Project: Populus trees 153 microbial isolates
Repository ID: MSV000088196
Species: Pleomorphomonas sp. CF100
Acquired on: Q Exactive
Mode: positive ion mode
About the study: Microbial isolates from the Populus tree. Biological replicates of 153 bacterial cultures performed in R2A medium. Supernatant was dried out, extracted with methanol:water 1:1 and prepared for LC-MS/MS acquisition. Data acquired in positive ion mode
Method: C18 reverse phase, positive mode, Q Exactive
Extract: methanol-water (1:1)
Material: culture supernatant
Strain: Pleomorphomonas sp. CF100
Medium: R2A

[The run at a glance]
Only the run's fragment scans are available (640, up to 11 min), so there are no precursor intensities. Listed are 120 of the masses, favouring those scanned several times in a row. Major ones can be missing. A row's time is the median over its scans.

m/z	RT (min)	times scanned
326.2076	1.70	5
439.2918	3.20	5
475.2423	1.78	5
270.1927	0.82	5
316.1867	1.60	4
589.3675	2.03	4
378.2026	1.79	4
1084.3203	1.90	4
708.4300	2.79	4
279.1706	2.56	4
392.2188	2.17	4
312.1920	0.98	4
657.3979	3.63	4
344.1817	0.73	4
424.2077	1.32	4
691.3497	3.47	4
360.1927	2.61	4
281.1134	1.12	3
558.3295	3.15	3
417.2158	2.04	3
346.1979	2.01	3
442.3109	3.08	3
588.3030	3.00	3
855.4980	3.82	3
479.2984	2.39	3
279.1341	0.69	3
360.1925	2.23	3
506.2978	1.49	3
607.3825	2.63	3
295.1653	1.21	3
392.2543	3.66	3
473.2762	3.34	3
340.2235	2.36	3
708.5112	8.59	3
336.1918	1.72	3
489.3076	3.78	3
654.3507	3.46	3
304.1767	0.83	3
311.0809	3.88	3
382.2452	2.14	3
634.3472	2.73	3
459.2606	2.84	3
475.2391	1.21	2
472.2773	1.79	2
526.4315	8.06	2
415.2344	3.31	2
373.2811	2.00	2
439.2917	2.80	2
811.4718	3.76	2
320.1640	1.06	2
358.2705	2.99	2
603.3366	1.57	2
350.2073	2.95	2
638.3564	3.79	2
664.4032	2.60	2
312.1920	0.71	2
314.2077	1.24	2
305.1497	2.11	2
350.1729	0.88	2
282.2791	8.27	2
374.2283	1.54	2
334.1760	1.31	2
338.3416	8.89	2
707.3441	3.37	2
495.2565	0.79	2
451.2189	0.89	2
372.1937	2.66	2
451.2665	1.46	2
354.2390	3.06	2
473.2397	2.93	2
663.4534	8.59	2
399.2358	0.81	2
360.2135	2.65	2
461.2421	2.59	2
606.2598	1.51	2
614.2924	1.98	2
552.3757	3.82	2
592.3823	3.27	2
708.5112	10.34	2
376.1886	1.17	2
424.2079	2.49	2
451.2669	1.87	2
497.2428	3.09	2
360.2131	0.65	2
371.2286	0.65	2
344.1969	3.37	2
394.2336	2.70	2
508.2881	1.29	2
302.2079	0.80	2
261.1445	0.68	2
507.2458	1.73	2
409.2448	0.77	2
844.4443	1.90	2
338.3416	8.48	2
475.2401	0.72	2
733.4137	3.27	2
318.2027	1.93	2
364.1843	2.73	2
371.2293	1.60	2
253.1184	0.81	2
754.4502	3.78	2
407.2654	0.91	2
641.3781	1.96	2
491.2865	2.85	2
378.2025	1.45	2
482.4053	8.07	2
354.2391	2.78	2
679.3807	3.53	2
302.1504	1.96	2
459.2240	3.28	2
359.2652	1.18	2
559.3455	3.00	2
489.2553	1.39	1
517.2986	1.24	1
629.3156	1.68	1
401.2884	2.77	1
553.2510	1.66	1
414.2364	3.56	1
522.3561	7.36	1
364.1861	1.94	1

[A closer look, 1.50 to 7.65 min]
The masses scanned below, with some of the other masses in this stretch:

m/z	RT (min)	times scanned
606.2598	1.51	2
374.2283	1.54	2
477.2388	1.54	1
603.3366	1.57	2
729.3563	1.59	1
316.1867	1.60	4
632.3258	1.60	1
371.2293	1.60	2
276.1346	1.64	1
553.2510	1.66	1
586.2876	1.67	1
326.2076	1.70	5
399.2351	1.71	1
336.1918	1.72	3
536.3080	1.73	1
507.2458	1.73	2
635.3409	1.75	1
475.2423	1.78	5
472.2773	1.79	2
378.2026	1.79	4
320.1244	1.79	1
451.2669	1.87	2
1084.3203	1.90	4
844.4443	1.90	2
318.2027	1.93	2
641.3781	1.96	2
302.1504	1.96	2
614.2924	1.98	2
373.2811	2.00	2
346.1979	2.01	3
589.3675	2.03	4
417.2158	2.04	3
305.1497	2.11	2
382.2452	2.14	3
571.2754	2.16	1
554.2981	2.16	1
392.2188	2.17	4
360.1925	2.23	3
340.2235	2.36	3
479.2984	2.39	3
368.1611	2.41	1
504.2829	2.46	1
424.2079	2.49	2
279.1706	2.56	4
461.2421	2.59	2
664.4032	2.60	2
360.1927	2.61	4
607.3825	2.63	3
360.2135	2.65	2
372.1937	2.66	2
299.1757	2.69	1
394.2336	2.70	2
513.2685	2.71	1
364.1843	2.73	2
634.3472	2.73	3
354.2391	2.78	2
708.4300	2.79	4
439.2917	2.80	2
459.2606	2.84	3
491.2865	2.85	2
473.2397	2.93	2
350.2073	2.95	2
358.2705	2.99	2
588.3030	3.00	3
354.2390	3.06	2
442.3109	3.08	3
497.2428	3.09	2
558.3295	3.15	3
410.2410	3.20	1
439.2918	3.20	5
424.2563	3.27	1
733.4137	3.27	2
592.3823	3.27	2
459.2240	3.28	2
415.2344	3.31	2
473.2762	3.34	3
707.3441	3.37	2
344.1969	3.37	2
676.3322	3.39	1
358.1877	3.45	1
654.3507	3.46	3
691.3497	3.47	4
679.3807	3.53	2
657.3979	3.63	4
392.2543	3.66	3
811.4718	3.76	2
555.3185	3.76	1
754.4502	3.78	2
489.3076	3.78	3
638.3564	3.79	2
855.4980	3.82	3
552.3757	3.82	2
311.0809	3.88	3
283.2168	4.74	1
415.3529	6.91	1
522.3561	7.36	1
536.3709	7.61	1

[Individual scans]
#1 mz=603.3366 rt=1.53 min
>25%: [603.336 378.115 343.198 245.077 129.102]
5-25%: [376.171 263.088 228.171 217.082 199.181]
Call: Ion C26H47N6O10+, likely [M+H]+ of C26H46N6O10; structure open.
Assigned peaks: 199.181 C11H23N2O+; 217.082 C8H13N2O5+; 228.171 C11H22N3O2+; 245.077 C9H13N2O6+; 263.088 C9H15N2O7+; 376.171 C15H26N3O8+; 378.115 C13H20N3O10+; 603.336 precursor

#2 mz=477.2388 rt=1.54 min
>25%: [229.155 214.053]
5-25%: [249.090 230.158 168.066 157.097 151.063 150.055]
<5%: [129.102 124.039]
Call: The ion is C20H37N4O7S+.
Assigned peaks: 150.055 C8H8NO2+; 151.063 C8H9NO2+•; 157.097 C7H13N2O2+; 168.066 C8H10NO3+; 214.053 C9H12NO3S+; 229.155 C11H21N2O3+

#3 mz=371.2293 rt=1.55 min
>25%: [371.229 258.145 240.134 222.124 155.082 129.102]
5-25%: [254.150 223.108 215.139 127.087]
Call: The ion is C17H31N4O5+.
Assigned peaks: 127.087 C6H11N2O+; 155.082 C7H11N2O2+; 215.139 C10H19N2O3+; 222.124 C11H16N3O2+; 223.108 C11H15N2O3+; 240.134 C11H18N3O3+; 254.150 C12H20N3O3+; 258.145 C11H20N3O4+; 371.229 precursor

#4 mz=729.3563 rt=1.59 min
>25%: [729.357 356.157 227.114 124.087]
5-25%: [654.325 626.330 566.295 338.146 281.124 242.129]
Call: Ion C34H49N8O10+, likely [M+H]+ of C34H48N8O10; structure open.
Assigned peaks: 124.087 C6H10N3+; 227.114 C9H15N4O3+; 242.129 C14H16N3O+; 626.330 C31H44N7O7+; 654.325 C32H44N7O8+ (C2H5NO2 lost); 729.357 precursor

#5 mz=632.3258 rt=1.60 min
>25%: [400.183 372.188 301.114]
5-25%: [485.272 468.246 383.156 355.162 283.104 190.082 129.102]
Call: Ion C26H46N7O11+, likely [M+H]+ of C26H45N7O11; structure open.
Assigned peaks: 190.082 C6H12N3O4+; 301.114 C11H17N4O6+

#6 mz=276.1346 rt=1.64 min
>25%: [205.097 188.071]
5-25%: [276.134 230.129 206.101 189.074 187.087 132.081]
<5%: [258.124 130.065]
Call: The ion is C14H18N3O3+. Class: Carboxylic acids and derivatives.
Assigned peaks: 130.065 C9H8N+; 132.081 C9H10N+; 187.087 C11H11N2O+ (C3H7NO2 lost); 188.071 C11H10NO2+ (C3H8N2O lost); 205.097 C11H13N2O2+ (C3H5NO lost); 230.129 C13H16N3O+ (CH2O2 lost); 258.124 C14H16N3O2+ (H2O lost); 276.134 precursor

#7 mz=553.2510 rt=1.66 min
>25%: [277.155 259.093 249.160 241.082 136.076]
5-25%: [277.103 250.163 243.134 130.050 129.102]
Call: Ion C25H37N4O10+, likely [M+H]+ of C25H36N4O10; structure open.
Assigned peaks: 130.050 C5H8NO3+; 241.082 C10H13N2O5+; 243.134 C11H19N2O4+; 249.160 C14H21N2O2+; 259.093 C10H15N2O6+; 277.103 C10H17N2O7+; 277.155 C15H21N2O3+

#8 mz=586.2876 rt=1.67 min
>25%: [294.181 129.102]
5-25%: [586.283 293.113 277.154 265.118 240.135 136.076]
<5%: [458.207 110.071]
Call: Ion C29H40N5O8+, likely [M+H]+ of C29H39N5O8; structure open.
Possible structures for C29H39N5O8 [M+H]+ (probability): NCCCCC(NC(=O)C(CCC(=O)O)NC(=O)C(N)Cc1ccc(O)cc1)C(=O)NC(Cc1ccccc1)C(=O)O (in silico): 0.10; other: 0.90
Assigned peaks: 110.071 C5H8N3+; 240.135 C11H18N3O3+; 265.118 C13H17N2O4+; 277.154 C15H21N2O3+; 293.113 C14H17N2O5+; 294.181 C15H24N3O3+; 458.207 C27H28N3O4+; 586.283 precursor

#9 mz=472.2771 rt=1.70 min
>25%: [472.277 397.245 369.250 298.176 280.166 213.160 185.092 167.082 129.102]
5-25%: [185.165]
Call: Ion C21H38N5O7+, likely [M+H]+ of C21H37N5O7; structure open.
Assigned peaks: 167.082 C8H11N2O2+; 185.092 C8H13N2O3+; 185.165 C10H21N2O+; 213.160 C11H21N2O2+; 280.166 C14H22N3O3+; 298.176 C14H24N3O4+; 369.250 C18H33N4O4+; 397.245 C19H33N4O5+ (C2H5NO2 lost); 472.277 precursor

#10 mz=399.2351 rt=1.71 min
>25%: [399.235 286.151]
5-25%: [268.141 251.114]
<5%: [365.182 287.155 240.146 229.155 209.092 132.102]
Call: Ion C17H31N6O5+, likely [M+H]+ of C17H30N6O5; structure open.
Assigned peaks: 209.092 C10H13N2O3+; 240.146 C10H18N5O2+; 251.114 C11H15N4O3+; 268.141 C11H18N5O3+; 286.151 C11H20N5O4+; 399.235 precursor

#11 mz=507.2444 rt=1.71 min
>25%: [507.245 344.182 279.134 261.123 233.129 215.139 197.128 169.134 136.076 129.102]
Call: Ion C24H35N4O8+, likely [M+H]+ of C24H34N4O8; structure open. Class: Polypeptides.
Possible structures for C24H34N4O8 [M+H]+ (probability): CC(C)C(NC(=O)C1CCCN1C(=O)C(N)Cc1ccc(O)cc1)C(=O)NC(CCC(=O)O)C(=O)O (in silico): 0.16; other: 0.84
Assigned peaks: 169.134 C9H17N2O+; 197.128 C10H17N2O2+; 215.139 C10H19N2O3+; 233.129 C13H17N2O2+; 261.123 C14H17N2O3+; 279.134 C14H19N2O4+; 344.182 C15H26N3O6+; 507.245 precursor

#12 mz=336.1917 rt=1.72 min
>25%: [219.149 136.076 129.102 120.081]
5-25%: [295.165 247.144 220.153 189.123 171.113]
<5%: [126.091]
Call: Ion C17H26N3O4+, likely [M+H]+ of C17H25N3O4; structure open.
Assigned peaks: 126.091 C7H12NO+; 171.113 C8H15N2O2+; 189.123 C8H17N2O3+; 219.149 C13H19N2O+; 247.144 C14H19N2O2+ (C3H7NO2 lost); 295.165 C15H23N2O4+ (C2H3N lost)

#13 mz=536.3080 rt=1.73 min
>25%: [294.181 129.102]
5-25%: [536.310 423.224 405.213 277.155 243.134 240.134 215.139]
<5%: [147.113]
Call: Ion C26H42N5O7+, likely [M+H]+ of C26H41N5O7; structure open.
Assigned peaks: 147.113 C6H15N2O2+; 215.139 C10H19N2O3+; 240.134 C11H18N3O3+; 243.134 C11H19N2O4+; 277.155 C15H21N2O3+; 294.181 C15H24N3O3+; 405.213 C20H29N4O5+; 423.224 C20H31N4O6+; 536.310 precursor

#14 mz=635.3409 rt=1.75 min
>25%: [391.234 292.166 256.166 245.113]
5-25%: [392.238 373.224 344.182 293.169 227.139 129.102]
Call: Ion C30H47N6O9+, likely [M+H]+ of C30H46N6O9; structure open.
Possible structures for C30H46N6O9 [M+H]+ (probability): CC(C)C(NC(=O)C(CCCCN)NC(=O)C(N)Cc1ccc(O)cc1)C(=O)N1CCCC1C(=O)NC(CCC(=O)O)C(=O)O (in silico): 0.16; other: 0.84
Assigned peaks: 227.139 C11H19N2O3+; 245.113 C10H17N2O5+; 256.166 C12H22N3O3+; 292.166 C15H22N3O3+; 344.182 C15H26N3O6+

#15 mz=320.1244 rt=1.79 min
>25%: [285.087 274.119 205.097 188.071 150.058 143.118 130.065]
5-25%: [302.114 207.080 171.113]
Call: Ion C15H18N3O5+, likely [M+H]+ of C15H17N3O5; structure open. Class: Carboxylic acids and derivatives.
Possible structures for C15H17N3O5 [M+H]+ (probability): aspartyltryptophan, NC(CC(=O)O)C(=O)NC(Cc1c[nH]c2ccccc12)C(=O)O: 0.55; NC(CC(=O)NC(Cc1c[nH]c2ccccc12)C(=O)O)C(=O)O: 0.04; other: 0.41
Assigned peaks: 130.065 C9H8N+; 188.071 C11H10NO2+; 205.097 C11H13N2O2+; 207.080 C13H9N3+•; 274.119 C14H16N3O3+ (CH2O2 lost); 285.087 C15H13N2O4+ (H2O + NH3 lost); 302.114 C15H16N3O4+ (H2O lost)

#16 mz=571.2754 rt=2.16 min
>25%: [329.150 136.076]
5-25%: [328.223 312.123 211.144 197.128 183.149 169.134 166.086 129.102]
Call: By mass alone: 169.134 C9H17N2O+. Formula: undetermined. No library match.

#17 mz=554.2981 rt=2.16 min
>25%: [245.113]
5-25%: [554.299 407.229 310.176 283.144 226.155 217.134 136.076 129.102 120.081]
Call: Formula: undetermined. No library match.

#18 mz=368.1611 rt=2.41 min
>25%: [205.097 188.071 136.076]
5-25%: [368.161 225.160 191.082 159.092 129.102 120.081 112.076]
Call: Likely YW dipeptide, NC(Cc1ccc(O)cc1)C(=O)NC(Cc1c[nH]c2ccccc12)C(=O)O or a close isomer (C20H21N3O4, [M+H]+).
Assigned peaks: 112.076 C6H10NO+; 159.092 C10H11N2+; 188.071 C11H10NO2+; 191.082 C10H11N2O2+; 205.097 C11H13N2O2+; 368.161 precursor

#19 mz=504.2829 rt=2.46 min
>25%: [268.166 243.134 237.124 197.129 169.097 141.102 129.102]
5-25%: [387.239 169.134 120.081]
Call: Best ion formula, uncertain: C25H38N5O6+.
Assigned peaks: 141.102 C7H13N2O+; 169.097 C8H13N2O2+; 169.134 C9H17N2O+; 197.129 C10H17N2O2+; 237.124 C12H17N2O3+; 243.134 C11H19N2O4+; 268.166 C13H22N3O3+; 387.239 C21H31N4O3+

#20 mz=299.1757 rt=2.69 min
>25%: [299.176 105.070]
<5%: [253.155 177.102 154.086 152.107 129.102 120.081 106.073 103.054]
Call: Best ion formula, uncertain: C18H23N2O2+.
Assigned peaks: 105.070 C8H9+; 299.176 precursor

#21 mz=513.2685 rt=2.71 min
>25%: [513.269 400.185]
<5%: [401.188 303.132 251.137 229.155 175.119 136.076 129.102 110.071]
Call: Ion C25H38N4NaO6+, likely [M+Na]+ of C25H38N4O6; structure open.
Assigned peaks: 110.071 C5H8N3+; 175.119 C6H15N4O2+; 251.137 C11H20N2NaO3+; 303.132 C14H20N2NaO4+; 400.185 C19H27N3NaO5+; 513.269 precursor

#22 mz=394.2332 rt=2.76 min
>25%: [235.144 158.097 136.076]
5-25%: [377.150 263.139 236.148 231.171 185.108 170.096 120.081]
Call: Ion C20H32N3O5+, likely [M+H]+ of C20H31N3O5; structure open.
Assigned peaks: 158.097 C11H12N+; 170.096 C12H12N+; 185.108 C12H13N2+; 231.171 C11H23N2O3+; 235.144 C13H19N2O2+; 263.139 C14H19N2O3+

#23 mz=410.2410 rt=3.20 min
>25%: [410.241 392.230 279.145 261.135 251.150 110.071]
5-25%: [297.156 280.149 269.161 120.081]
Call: Ion C19H32N5O5+, likely [M+H]+ of C19H31N5O5; structure open.
Assigned peaks: 110.071 C5H8N3+; 251.150 C12H19N4O2+; 261.135 C13H17N4O2+; 269.161 C12H21N4O3+; 279.145 C13H19N4O3+; 297.156 C13H21N4O4+; 392.230 C19H30N5O4+ (H2O lost); 410.241 precursor

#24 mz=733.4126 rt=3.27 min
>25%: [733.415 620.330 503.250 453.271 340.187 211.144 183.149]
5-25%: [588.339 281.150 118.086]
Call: Ion C36H57N6O10+, likely [M+H]+ of C36H56N6O10; structure open. Class: Polypeptides.
Assigned peaks: 118.086 C5H12NO2+; 183.149 C10H19N2O+; 211.144 C11H19N2O2+; 281.150 C14H21N2O4+; 340.187 C16H26N3O5+; 503.250 C25H35N4O7+; 588.339 C30H46N5O7+; 620.330 C30H46N5O9+; 733.415 precursor

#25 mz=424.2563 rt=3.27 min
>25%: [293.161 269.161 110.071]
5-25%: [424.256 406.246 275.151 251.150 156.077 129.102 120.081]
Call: Ion C20H34N5O5+, likely [M+H]+ of C20H33N5O5; structure open.
Assigned peaks: 110.071 C5H8N3+; 156.077 C6H10N3O2+; 251.150 C12H19N4O2+; 269.161 C12H21N4O3+; 275.151 C14H19N4O2+; 293.161 C14H21N4O3+; 406.246 C20H32N5O4+ (H2O lost); 424.256 precursor

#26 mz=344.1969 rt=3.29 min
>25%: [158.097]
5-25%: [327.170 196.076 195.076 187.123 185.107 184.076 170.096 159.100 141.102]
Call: Ion C19H26N3O3+, likely [M+H]+ of C19H25N3O3; structure open.
Possible structures for C19H25N3O3 [M+H]+ (probability): CCC(C)C(NC(=O)C1Cc2c([nH]c3ccccc23)C(C)N1)C(=O)O (in silico): 0.11; CC(C)CC(NC(=O)C1Cc2c([nH]c3ccccc23)C(C)N1)C(=O)O (in silico): 0.03; other: 0.86
Assigned peaks: 141.102 C7H13N2O+; 158.097 C11H12N+; 170.096 C12H12N+; 184.076 C12H10NO+; 185.107 C12H13N2+; 187.123 C12H15N2+; 195.076 C9H11N2O3+; 196.076 C13H10NO+; 327.170 C19H23N2O3+ (NH3 lost)

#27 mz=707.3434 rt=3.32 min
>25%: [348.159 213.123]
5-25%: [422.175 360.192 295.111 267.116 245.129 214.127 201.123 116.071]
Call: Ion C33H51N6O9S+, likely [M+H]+ of C33H50N6O9S; structure open.
Possible structures for C33H50N6O9S [M+H]+ (probability): CC(C)C(NC(=O)C(N)C(C)O)C(=O)NC(CCS(C)=O)C(=O)NC(Cc1ccccc1)C(=O)N1CCCC1C(=O)N1CCCC1C(=O)O (in silico): 0.11; other: 0.89
Assigned peaks: 116.071 C5H10NO2+; 201.123 C9H17N2O3+; 213.123 C10H17N2O3+; 245.129 C14H17N2O2+; 422.175 C20H28N3O5S+

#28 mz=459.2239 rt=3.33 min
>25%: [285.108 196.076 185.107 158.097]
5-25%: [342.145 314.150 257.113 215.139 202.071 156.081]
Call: Ion C23H31N4O6+, likely [M+H]+ of C23H30N4O6; structure open. Class: Carboxylic acids and derivatives.
Assigned peaks: 156.081 C11H10N+; 158.097 C11H12N+; 185.107 C12H13N2+; 196.076 C13H10NO+; 202.071 C8H12NO5+; 215.139 C10H19N2O3+; 257.113 C11H17N2O5+; 285.108 C12H17N2O6+; 314.150 C17H20N3O3+; 342.145 C18H20N3O4+

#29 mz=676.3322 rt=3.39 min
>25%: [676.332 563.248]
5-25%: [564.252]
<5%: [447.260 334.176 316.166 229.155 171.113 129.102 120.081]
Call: Ion C34H47N5NaO8+, likely [M+Na]+ of C34H47N5O8; structure open. Another ion of the same compound would help confirm this.
Assigned peaks: 171.113 C8H15N2O2+; 229.155 C11H21N2O3+; 316.166 C17H22N3O3+; 334.176 C17H24N3O4+; 563.248 C28H36N4NaO7+; 676.332 precursor

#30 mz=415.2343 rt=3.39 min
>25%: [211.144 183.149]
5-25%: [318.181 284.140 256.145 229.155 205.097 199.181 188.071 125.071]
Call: Ion C22H31N4O4+, likely [M+H]+ of C22H30N4O4; structure open.
Assigned peaks: 125.071 C6H9N2O+; 183.149 C10H19N2O+; 188.071 C11H10NO2+; 199.181 C11H23N2O+; 205.097 C11H13N2O2+; 211.144 C11H19N2O2+; 229.155 C11H21N2O3+; 256.145 C15H18N3O+; 284.140 C16H18N3O2+; 318.181 C17H24N3O3+ (C5H7NO lost)

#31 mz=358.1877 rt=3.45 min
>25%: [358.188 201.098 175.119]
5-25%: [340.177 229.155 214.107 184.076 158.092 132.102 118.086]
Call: Ion C18H24N5O3+, likely [M+H]+ of C18H23N5O3; structure open.
Assigned peaks: 118.086 C5H12NO2+; 132.102 C6H14NO2+; 158.092 C6H12N3O2+; 175.119 C6H15N4O2+; 184.076 C12H10NO+; 201.098 C7H13N4O3+; 340.177 C18H22N5O2+ (H2O lost); 358.188 precursor

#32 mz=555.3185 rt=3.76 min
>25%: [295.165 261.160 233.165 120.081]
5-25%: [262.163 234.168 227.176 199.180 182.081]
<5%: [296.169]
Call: The ion is C30H43N4O6+.
Assigned peaks: 182.081 C9H12NO3+; 199.180 C11H23N2O+; 227.176 C12H23N2O2+; 233.165 C14H21N2O+; 261.160 C15H21N2O2+; 295.165 C15H23N2O4+

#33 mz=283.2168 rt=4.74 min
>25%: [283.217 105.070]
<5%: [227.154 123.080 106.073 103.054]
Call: The ion is C19H27N2+.
Assigned peaks: 105.070 C8H9+; 227.154 C15H19N2+ (C4H8 lost); 283.217 precursor

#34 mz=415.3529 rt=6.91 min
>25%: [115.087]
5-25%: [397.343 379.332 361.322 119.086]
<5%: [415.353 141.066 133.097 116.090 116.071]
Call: Ion C23H47N2O4+, likely [M+H]+ of C23H46N2O4; structure open.
Possible structures for C23H46N2O4 [M+H]+ (probability): 3-hydroxyoctadecanoyl ornithine, CCCCCCCCCCCCCCCC(O)CC(=O)NC(CCCN)C(=O)O: 0.20; other: 0.80
Assigned peaks: 115.087 C5H11N2O+; 116.071 C5H10NO2+; 119.086 C9H11+; 361.322 C23H41N2O+ (3 H2O lost); 379.332 C23H43N2O2+ (2 H2O lost); 397.343 C23H45N2O3+ (H2O lost); 415.353 precursor

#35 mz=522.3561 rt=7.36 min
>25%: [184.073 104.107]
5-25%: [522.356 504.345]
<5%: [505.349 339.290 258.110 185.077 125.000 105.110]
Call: lysophosphatidylcholine; LPC 18:1; C26H52NO7P; [M+H]+. Double-bond position and branching are not determined.
Assigned peaks: 104.107 C5H14NO+; 184.073 C5H15NO4P+; 504.345 C26H51NO6P+ (H2O lost); 522.356 precursor

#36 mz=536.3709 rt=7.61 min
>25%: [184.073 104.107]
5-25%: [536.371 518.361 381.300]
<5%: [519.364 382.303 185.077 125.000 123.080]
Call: Fragments are those of a lysophosphatidylcholine. Mass fits LPC 19:1, C27H54NO7P, as [M+H]+.
Assigned peaks: 104.107 C5H14NO+; 184.073 C5H15NO4P+; 381.300 C23H41O4+; 518.361 C27H53NO6P+ (H2O lost); 536.371 precursor

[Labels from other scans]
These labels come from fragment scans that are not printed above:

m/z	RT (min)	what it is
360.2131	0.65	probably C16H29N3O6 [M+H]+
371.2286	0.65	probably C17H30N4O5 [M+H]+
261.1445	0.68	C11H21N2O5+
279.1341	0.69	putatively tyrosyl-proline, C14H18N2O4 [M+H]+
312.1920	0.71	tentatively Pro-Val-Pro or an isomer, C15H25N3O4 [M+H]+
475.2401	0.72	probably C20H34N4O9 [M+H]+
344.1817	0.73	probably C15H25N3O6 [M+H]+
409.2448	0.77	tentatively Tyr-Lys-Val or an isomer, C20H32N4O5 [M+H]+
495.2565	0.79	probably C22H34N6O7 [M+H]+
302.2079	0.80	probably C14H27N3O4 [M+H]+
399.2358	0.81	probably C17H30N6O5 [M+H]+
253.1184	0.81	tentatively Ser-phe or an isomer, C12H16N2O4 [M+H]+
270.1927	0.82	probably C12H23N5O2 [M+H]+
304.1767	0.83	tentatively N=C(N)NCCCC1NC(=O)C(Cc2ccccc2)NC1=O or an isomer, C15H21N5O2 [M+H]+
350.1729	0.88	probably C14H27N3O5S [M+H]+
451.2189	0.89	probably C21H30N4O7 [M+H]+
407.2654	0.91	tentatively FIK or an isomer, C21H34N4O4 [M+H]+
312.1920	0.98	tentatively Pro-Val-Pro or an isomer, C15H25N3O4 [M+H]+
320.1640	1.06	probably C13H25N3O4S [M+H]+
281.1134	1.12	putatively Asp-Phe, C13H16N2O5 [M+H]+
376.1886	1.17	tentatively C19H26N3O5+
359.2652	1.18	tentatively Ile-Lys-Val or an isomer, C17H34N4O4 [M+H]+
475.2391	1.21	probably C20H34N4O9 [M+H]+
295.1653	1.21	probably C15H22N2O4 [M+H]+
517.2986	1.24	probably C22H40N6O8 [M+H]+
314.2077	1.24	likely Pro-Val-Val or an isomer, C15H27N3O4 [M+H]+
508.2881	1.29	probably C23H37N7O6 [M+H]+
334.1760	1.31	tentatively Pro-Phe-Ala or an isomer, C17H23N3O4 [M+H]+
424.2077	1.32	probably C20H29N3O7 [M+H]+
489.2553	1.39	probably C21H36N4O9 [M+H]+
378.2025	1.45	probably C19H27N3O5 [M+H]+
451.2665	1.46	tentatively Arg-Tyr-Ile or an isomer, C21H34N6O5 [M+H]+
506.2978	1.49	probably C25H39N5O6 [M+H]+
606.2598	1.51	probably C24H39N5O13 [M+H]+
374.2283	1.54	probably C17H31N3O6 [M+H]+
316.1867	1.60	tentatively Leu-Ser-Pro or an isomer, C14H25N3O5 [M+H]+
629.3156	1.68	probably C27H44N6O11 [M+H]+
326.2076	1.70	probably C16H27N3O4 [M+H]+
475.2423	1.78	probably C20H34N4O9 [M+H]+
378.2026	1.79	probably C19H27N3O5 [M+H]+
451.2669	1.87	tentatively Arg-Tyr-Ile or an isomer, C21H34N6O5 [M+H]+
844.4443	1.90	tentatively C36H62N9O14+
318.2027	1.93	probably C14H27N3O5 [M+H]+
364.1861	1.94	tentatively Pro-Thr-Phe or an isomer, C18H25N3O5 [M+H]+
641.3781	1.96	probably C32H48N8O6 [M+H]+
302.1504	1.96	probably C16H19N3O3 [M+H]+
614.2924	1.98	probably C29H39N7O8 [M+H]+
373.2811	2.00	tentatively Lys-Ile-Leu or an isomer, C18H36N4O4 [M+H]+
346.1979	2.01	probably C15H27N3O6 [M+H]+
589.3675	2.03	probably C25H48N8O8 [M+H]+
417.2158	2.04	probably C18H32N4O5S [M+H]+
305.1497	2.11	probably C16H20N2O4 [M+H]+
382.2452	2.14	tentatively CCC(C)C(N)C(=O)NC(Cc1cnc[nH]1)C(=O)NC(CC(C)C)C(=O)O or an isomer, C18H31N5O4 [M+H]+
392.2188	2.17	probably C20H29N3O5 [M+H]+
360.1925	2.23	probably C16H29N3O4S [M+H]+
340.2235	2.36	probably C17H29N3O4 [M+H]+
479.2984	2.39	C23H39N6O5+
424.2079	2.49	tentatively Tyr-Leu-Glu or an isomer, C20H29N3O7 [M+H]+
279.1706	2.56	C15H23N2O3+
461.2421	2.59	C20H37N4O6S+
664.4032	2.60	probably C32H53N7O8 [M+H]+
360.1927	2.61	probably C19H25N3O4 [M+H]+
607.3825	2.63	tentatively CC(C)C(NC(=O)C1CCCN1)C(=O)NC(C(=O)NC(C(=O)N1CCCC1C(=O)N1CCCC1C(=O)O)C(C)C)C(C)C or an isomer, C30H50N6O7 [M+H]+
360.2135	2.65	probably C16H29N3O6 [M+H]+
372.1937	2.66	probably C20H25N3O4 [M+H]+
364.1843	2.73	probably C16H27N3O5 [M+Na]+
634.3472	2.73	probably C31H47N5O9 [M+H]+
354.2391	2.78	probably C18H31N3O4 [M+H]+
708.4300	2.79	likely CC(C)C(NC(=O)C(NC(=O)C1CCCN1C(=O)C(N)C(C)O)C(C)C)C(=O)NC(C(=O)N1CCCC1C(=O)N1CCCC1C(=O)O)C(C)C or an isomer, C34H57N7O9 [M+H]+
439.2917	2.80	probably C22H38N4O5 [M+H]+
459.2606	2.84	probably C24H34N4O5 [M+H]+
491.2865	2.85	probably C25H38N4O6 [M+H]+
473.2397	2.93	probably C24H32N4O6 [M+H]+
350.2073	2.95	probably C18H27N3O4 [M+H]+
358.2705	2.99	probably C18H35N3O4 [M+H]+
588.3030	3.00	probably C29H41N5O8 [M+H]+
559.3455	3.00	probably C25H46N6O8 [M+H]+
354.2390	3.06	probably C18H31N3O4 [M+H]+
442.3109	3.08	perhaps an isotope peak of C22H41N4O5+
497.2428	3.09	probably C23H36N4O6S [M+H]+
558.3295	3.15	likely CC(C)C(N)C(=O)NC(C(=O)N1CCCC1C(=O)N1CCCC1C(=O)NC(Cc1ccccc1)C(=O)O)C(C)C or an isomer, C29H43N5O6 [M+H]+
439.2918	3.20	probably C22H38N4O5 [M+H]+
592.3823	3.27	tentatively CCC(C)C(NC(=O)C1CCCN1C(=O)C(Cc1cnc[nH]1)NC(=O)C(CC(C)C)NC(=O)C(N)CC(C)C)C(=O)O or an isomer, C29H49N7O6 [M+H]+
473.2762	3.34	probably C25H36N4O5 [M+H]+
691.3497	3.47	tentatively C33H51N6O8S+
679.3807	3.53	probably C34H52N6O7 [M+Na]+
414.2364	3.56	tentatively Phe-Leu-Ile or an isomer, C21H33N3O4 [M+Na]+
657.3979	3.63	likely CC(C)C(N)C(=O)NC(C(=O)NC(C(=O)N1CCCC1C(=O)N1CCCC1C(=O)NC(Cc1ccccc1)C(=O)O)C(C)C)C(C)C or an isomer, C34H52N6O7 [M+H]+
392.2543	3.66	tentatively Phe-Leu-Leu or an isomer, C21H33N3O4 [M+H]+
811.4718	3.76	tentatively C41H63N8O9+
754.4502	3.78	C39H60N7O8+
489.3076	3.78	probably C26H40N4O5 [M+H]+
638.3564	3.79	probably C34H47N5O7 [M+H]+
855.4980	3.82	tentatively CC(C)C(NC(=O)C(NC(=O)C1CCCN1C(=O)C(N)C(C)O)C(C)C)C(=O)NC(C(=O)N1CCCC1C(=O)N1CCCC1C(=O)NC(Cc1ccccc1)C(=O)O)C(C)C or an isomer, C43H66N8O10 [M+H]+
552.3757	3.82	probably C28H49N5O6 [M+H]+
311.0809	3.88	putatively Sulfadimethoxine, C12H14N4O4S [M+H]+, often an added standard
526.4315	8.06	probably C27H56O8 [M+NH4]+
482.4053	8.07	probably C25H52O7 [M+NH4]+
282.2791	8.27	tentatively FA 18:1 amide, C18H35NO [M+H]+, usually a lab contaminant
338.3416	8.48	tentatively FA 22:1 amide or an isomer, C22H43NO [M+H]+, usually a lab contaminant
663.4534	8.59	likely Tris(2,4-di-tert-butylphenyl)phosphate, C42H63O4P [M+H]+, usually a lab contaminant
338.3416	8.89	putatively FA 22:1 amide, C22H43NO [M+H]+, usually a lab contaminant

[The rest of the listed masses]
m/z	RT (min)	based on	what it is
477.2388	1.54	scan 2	C20H37N4O7S+
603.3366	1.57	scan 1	probably C26H46N6O10 [M+H]+
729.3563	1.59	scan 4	probably C34H48N8O10 [M+H]+
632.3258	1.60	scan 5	probably C26H45N7O11 [M+H]+
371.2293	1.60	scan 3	C17H31N4O5+
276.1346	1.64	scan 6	C14H18N3O3+
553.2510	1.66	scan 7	probably C25H36N4O10 [M+H]+
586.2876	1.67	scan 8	probably C29H39N5O8 [M+H]+
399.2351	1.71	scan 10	probably C17H30N6O5 [M+H]+
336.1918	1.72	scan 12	probably C17H25N3O4 [M+H]+
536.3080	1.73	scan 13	probably C26H41N5O7 [M+H]+
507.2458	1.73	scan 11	probably C24H34N4O8 [M+H]+
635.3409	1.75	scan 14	probably C30H46N6O9 [M+H]+
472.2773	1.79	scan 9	probably C21H37N5O7 [M+H]+
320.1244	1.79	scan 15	probably C15H17N3O5 [M+H]+
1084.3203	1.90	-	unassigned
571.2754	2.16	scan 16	unassigned
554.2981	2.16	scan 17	unassigned
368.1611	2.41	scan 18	likely YW dipeptide or an isomer, C20H21N3O4 [M+H]+
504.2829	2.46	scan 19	tentatively C25H38N5O6+
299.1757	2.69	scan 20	tentatively C18H23N2O2+
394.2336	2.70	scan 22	probably C20H31N3O5 [M+H]+
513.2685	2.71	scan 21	probably C25H38N4O6 [M+Na]+
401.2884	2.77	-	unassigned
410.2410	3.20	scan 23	probably C19H31N5O5 [M+H]+
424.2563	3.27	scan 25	probably C20H33N5O5 [M+H]+
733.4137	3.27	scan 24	probably C36H56N6O10 [M+H]+
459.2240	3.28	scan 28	probably C23H30N4O6 [M+H]+
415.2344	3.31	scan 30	probably C22H30N4O4 [M+H]+
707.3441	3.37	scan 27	probably C33H50N6O9S [M+H]+
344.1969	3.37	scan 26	probably C19H25N3O3 [M+H]+
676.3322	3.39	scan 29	probably C34H47N5O8 [M+Na]+
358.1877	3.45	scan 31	probably C18H23N5O3 [M+H]+
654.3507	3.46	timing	probably [M+H]+ of the molecule that gives 676.3322 (C34H47N5O8)
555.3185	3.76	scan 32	C30H43N4O6+
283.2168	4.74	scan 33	C19H27N2+
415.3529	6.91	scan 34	probably C23H46N2O4 [M+H]+
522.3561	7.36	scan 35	LPC 18:1, C26H52NO7P [M+H]+
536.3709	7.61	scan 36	LPC 19:1, C27H54NO7P [M+H]+
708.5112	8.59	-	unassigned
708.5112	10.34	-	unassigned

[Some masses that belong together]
- At 3.39 min, 2 masses probably come from one molecule, C34H47N5O8: 676.3322 [M+Na]+ and 654.3507 [M+H]+.